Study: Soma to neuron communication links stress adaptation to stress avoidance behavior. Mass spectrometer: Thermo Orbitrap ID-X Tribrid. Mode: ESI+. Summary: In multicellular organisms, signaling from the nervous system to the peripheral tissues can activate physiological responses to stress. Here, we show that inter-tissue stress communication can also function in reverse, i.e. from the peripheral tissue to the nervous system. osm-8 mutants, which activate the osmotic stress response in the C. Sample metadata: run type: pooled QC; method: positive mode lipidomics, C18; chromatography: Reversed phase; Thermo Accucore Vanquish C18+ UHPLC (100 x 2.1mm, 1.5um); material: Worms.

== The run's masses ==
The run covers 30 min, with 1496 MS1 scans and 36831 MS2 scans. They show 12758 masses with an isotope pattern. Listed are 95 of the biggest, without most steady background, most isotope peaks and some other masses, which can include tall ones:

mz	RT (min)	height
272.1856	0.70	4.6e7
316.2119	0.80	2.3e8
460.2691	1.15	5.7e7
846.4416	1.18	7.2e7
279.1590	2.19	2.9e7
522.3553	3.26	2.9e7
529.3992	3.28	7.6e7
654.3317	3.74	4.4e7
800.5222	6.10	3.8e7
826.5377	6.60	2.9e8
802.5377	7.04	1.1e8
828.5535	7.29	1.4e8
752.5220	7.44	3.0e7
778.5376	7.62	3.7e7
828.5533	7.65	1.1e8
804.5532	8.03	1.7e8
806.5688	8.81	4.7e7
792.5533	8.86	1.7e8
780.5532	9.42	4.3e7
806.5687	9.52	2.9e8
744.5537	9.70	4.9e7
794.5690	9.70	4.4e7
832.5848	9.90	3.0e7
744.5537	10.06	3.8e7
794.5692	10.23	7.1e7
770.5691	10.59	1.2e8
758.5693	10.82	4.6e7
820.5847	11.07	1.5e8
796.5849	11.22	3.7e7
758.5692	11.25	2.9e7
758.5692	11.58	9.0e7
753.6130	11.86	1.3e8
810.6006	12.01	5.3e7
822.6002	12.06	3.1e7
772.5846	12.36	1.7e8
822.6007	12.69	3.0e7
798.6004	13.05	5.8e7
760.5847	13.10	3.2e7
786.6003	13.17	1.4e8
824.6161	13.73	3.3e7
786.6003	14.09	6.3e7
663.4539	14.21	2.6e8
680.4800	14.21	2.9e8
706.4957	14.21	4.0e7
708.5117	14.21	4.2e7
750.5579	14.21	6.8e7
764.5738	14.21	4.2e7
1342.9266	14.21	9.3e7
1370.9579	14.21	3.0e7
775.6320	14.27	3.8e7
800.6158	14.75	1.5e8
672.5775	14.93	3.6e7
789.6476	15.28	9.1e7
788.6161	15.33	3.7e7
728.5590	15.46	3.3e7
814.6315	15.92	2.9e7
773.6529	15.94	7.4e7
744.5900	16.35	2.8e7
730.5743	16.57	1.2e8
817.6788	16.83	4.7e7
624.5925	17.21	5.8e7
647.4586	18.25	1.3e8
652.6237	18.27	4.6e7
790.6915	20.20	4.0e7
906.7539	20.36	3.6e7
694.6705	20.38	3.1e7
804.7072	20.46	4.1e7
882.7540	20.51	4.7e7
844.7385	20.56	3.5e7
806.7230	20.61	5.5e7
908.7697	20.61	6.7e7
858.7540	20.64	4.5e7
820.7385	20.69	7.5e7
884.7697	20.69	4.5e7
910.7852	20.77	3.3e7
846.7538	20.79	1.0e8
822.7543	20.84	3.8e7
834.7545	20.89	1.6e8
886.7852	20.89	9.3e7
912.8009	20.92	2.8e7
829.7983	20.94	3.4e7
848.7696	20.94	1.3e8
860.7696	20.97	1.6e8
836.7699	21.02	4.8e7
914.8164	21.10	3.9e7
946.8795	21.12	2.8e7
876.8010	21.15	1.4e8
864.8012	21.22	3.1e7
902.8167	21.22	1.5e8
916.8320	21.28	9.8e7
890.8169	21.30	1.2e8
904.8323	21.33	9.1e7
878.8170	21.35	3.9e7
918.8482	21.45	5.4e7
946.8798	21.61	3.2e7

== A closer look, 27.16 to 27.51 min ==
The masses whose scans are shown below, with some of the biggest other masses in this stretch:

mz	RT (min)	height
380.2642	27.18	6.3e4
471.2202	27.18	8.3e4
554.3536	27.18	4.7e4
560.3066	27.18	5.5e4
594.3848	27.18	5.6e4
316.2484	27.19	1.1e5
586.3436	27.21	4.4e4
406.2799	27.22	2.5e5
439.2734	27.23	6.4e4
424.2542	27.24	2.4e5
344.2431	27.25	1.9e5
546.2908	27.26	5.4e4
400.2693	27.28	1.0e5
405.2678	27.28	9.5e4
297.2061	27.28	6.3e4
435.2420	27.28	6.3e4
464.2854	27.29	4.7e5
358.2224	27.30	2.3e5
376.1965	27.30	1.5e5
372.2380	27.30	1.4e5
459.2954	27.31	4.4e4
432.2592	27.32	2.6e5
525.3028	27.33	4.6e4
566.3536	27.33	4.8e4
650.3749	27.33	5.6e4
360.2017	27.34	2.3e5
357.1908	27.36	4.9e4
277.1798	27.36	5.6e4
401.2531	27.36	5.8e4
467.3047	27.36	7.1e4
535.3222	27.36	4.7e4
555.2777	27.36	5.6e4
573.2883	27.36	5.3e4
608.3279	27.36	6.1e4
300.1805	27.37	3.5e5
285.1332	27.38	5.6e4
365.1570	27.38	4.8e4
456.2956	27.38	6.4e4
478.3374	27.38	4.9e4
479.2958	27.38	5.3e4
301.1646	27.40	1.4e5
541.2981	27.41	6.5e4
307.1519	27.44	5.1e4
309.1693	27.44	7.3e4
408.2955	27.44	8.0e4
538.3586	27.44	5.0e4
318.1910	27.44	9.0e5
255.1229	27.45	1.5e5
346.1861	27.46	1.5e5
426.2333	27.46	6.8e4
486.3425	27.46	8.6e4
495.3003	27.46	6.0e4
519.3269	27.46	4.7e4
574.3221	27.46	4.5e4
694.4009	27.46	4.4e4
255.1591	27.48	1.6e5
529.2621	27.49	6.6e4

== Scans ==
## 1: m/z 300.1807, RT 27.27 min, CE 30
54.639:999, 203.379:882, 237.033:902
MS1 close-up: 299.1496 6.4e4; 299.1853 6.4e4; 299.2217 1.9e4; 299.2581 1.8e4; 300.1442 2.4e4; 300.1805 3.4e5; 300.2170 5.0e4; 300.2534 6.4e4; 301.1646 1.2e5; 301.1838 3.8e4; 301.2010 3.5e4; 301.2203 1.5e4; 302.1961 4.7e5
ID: Best ion formula, uncertain: C15H26NO5+. This scan alone may not settle the call. Much of the strong signal is not assigned to this ion.

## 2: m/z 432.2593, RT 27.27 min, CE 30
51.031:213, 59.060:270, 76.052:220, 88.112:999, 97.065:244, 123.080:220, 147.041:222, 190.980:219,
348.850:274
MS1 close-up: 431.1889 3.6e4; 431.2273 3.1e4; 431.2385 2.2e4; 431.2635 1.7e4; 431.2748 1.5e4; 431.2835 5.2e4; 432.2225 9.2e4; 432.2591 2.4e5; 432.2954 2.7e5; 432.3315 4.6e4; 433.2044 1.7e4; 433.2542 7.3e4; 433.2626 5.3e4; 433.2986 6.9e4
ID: Best ion formula, uncertain: C21H38NO8+. This scan alone may not settle the call. The spectrum may be mixed.
Assigned peaks: 123.080 = C8H11O+; 97.065 = C6H9O+; 88.112 = C5H14N+

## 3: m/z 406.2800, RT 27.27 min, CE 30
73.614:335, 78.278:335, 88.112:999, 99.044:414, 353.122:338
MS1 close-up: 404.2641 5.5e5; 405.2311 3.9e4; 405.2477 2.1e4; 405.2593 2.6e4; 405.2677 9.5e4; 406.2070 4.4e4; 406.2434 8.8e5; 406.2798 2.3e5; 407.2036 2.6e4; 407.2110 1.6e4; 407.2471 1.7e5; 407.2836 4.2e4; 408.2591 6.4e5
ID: Best ion formula, uncertain: C20H40NO7+. The spectrum may be mixed.
Assigned peaks: 99.044 = C5H7O2+; 88.112 = C5H14N+

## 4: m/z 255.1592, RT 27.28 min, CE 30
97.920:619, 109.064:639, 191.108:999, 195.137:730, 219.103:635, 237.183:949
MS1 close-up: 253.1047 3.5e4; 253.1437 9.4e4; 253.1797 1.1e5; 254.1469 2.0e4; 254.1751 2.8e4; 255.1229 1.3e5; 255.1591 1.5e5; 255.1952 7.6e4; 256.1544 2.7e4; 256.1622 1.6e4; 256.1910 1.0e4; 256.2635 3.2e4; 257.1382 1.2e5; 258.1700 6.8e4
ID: Best ion formula, uncertain: C14H23O4+. This scan alone may not settle the call. The spectrum may be mixed.

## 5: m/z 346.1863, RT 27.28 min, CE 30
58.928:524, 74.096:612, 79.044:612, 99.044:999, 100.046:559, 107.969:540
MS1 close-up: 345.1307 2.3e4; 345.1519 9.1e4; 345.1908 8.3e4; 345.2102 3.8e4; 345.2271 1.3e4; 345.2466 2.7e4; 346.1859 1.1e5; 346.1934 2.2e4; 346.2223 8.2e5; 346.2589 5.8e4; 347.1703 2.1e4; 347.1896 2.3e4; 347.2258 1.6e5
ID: Best ion formula, uncertain: C16H28NO7+. This scan alone may not settle the call. The spectrum may be mixed.
Assigned peaks: 99.044 = C5H7O2+; 74.096 = C4H12N+

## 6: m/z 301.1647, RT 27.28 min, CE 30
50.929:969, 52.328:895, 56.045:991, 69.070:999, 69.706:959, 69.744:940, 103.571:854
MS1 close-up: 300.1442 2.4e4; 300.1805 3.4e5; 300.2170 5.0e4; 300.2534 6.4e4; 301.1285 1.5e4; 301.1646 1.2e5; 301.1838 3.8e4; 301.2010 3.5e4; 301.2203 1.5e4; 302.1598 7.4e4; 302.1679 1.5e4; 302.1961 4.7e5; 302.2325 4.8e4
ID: Best ion formula, uncertain: C15H25O6+. This scan alone may not settle the call. Much of the strong signal is not assigned to this ion.

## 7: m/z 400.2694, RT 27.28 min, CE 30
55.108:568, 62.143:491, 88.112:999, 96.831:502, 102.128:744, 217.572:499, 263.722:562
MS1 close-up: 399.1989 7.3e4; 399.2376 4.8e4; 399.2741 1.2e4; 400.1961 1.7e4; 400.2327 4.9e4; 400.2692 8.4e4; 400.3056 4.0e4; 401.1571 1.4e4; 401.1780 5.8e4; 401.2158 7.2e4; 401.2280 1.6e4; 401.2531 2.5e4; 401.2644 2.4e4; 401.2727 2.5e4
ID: Best ion formula, uncertain: C21H38NO6+. This scan alone may not settle the call. Much of the strong signal is not assigned to this ion. The spectrum may be mixed.

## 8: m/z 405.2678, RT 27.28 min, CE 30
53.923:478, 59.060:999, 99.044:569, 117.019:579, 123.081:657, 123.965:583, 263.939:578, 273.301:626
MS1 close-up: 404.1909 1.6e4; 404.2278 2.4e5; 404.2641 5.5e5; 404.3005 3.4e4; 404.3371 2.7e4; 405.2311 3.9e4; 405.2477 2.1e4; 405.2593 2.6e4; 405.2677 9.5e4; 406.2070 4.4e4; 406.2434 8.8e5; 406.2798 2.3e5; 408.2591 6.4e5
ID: Best ion formula, uncertain: C20H38NO7+. The selected precursor is its M+1 isotope peak. The spectrum may be mixed.

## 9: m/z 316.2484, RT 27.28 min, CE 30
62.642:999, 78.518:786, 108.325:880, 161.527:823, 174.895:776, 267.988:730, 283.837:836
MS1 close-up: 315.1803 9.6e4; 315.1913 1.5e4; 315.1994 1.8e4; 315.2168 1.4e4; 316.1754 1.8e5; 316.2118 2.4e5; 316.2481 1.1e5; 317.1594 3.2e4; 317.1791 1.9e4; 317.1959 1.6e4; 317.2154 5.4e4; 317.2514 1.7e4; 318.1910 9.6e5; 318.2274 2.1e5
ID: Best ion formula, uncertain: C17H34NO4+. This scan alone may not settle the call. Much of the strong signal is not assigned to this ion. The spectrum may be mixed.

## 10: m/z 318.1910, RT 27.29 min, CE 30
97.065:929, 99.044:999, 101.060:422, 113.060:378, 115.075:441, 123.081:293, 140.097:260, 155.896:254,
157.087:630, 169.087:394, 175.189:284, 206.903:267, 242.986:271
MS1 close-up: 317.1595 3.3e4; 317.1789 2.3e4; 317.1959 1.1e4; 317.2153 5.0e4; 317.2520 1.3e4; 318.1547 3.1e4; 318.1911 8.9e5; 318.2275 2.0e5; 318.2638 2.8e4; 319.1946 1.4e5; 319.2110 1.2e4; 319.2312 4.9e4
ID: Best ion formula, uncertain: C15H28NO6+.
Assigned peaks: 157.087 = C8H13O3+; 123.081 = C8H11O+; 115.075 = C6H11O2+; 113.060 = C6H9O2+; 101.060 = C5H9O2+; 99.044 = C5H7O2+; 97.065 = C6H9O+

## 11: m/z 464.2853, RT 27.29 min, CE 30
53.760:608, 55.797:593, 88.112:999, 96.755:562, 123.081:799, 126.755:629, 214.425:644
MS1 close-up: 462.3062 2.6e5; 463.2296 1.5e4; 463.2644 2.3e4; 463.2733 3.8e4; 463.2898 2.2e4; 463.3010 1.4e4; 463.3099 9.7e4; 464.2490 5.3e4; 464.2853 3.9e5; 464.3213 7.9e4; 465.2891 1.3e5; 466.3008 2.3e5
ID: Best ion formula, uncertain: C22H42NO9+. This scan alone may not settle the call. Much of the strong signal is not assigned to this ion.

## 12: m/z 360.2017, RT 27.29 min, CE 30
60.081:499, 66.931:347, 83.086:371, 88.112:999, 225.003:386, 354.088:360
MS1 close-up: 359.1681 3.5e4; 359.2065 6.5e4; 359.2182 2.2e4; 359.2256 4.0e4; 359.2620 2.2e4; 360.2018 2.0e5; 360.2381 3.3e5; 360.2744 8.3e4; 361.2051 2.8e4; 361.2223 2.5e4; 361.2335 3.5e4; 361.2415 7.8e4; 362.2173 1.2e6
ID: Best ion formula, uncertain: C17H30NO7+. This scan alone may not settle the call. The spectrum may be mixed.
Assigned peaks: 88.112 = C5H14N+; 83.086 = C6H11+; 60.081 = C3H10N+

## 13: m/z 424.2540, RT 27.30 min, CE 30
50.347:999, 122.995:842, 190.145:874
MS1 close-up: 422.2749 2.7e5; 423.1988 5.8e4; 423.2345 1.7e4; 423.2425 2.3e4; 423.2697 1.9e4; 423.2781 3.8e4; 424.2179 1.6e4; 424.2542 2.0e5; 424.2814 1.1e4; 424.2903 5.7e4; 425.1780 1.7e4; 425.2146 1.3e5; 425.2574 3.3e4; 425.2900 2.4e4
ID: Best ion formula, uncertain: C19H38NO9+. Another ion of the same compound would help confirm this.

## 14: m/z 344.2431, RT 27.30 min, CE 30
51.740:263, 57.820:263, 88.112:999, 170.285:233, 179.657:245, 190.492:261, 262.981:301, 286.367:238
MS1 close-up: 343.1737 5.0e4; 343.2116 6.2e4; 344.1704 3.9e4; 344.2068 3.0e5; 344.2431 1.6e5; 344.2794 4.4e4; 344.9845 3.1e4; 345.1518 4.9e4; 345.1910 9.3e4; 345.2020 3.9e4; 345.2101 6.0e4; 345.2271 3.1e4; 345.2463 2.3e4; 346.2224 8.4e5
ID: Best ion formula, uncertain: C18H34NO5+. This scan alone may not settle the call. Much of the strong signal is not assigned to this ion. The spectrum may be mixed.

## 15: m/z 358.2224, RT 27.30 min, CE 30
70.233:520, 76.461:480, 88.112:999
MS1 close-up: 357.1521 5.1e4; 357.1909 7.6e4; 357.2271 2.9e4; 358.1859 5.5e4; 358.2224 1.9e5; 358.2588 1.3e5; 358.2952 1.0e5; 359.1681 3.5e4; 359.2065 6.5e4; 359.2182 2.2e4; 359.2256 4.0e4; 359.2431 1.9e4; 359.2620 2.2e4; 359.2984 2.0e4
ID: Best ion formula, uncertain: C18H32NO6+. This scan alone may not settle the call. Much of the strong signal is not assigned to this ion. The spectrum may be mixed.

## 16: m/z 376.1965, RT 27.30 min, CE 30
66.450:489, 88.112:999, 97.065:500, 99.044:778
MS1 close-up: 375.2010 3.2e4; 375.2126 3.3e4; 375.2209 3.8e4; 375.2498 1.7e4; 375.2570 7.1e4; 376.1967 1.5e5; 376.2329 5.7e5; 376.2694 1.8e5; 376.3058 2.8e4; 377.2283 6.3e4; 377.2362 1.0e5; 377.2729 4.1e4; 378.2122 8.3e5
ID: Best ion formula, uncertain: C17H30NO8+. The spectrum may be mixed.
Assigned peaks: 99.044 = C5H7O2+; 97.065 = C6H9O+; 88.112 = C5H14N+

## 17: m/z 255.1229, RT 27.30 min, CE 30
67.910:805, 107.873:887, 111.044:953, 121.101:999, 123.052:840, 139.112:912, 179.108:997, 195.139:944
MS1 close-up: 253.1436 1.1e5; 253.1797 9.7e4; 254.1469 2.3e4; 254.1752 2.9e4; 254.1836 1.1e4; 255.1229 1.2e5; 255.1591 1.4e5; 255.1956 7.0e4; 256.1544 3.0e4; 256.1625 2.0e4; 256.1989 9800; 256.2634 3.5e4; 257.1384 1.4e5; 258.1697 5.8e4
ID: The ion is C13H19O5+. Another ion of the same compound would help confirm this. The spectrum may be mixed.

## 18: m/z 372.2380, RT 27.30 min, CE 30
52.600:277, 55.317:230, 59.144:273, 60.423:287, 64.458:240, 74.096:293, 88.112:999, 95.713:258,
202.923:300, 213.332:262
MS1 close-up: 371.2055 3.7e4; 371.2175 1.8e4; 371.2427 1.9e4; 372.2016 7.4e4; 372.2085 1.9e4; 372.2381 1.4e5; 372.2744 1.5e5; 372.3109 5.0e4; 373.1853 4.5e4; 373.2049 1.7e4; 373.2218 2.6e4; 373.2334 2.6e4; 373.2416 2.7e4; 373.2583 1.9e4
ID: Best ion formula, uncertain: C19H34NO6+. This scan alone may not settle the call. Much of the strong signal is not assigned to this ion. The spectrum may be mixed.

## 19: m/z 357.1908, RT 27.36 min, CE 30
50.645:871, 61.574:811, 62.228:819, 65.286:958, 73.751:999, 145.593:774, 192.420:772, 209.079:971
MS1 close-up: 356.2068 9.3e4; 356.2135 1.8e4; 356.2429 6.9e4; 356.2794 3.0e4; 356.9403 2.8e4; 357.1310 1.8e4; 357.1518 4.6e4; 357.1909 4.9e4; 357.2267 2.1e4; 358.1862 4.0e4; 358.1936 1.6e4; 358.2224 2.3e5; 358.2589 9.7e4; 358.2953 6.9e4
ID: Best ion formula, uncertain: C18H29O7+. Another ion of the same compound would help confirm this. Much of the strong signal is not assigned to this ion. The spectrum may be mixed.

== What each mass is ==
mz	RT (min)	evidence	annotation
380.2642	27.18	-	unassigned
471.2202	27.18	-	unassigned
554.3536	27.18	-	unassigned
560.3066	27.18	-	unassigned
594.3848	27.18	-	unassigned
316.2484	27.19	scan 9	tentatively C17H34NO4+ (the spectrum may be mixed)
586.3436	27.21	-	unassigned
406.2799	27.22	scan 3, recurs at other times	tentatively C20H40NO7+ (the spectrum may be mixed) (perhaps background, or a peak's tail)
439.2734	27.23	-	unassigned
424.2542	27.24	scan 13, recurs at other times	tentatively C19H38NO9+ (perhaps background, or a peak's tail)
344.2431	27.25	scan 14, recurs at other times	tentatively C18H34NO5+ (the spectrum may be mixed) (perhaps background, or a peak's tail)
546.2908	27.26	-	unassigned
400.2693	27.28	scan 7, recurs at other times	tentatively C21H38NO6+ (the spectrum may be mixed) (perhaps background, or a peak's tail)
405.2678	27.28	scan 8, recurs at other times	perhaps an isotope peak of C20H38NO7+ (perhaps background, or a peak's tail)
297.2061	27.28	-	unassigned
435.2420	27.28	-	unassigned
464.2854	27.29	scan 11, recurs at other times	tentatively C22H42NO9+ (the spectrum may be mixed) (perhaps background, or a peak's tail)
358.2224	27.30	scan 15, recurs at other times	tentatively C18H32NO6+ (the spectrum may be mixed) (perhaps background, or a peak's tail)
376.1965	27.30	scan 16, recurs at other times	tentatively C17H30NO8+ (the spectrum may be mixed) (perhaps background, or a peak's tail)
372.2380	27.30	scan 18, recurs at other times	tentatively C19H34NO6+ (the spectrum may be mixed) (perhaps background, or a peak's tail)
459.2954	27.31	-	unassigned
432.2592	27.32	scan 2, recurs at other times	tentatively C21H38NO8+ (the spectrum may be mixed) (perhaps background, or a peak's tail)
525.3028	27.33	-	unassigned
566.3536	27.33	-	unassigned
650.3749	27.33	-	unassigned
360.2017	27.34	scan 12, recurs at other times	tentatively C17H30NO7+ (the spectrum may be mixed) (perhaps background, or a peak's tail)
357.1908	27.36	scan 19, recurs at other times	tentatively C18H29O7+ (the spectrum may be mixed) (perhaps background, or a peak's tail)
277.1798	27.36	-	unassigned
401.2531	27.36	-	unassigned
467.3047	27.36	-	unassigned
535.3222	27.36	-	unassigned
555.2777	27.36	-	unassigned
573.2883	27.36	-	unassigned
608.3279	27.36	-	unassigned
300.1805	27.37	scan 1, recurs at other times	tentatively C15H26NO5+ (the spectrum may be mixed) (perhaps background, or a peak's tail)
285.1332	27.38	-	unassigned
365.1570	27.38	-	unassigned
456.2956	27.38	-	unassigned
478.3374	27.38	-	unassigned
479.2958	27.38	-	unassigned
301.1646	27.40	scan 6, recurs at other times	tentatively C15H25O6+ (the spectrum may be mixed) (perhaps background, or a peak's tail)
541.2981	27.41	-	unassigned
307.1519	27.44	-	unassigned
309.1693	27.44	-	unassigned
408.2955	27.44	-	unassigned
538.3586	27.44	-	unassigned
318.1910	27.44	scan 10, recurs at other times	tentatively C15H28NO6+ (perhaps background, or a peak's tail)
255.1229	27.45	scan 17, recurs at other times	probably C13H19O5+ (the spectrum may be mixed) (perhaps background, or a peak's tail)
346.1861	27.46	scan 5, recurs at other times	tentatively C16H28NO7+ (the spectrum may be mixed) (perhaps background, or a peak's tail)
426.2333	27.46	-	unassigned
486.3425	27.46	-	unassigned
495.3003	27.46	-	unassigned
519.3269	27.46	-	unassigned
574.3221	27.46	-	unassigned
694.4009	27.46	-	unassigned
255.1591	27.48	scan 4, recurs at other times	tentatively C14H23O4+ (the spectrum may be mixed) (perhaps background, or a peak's tail)
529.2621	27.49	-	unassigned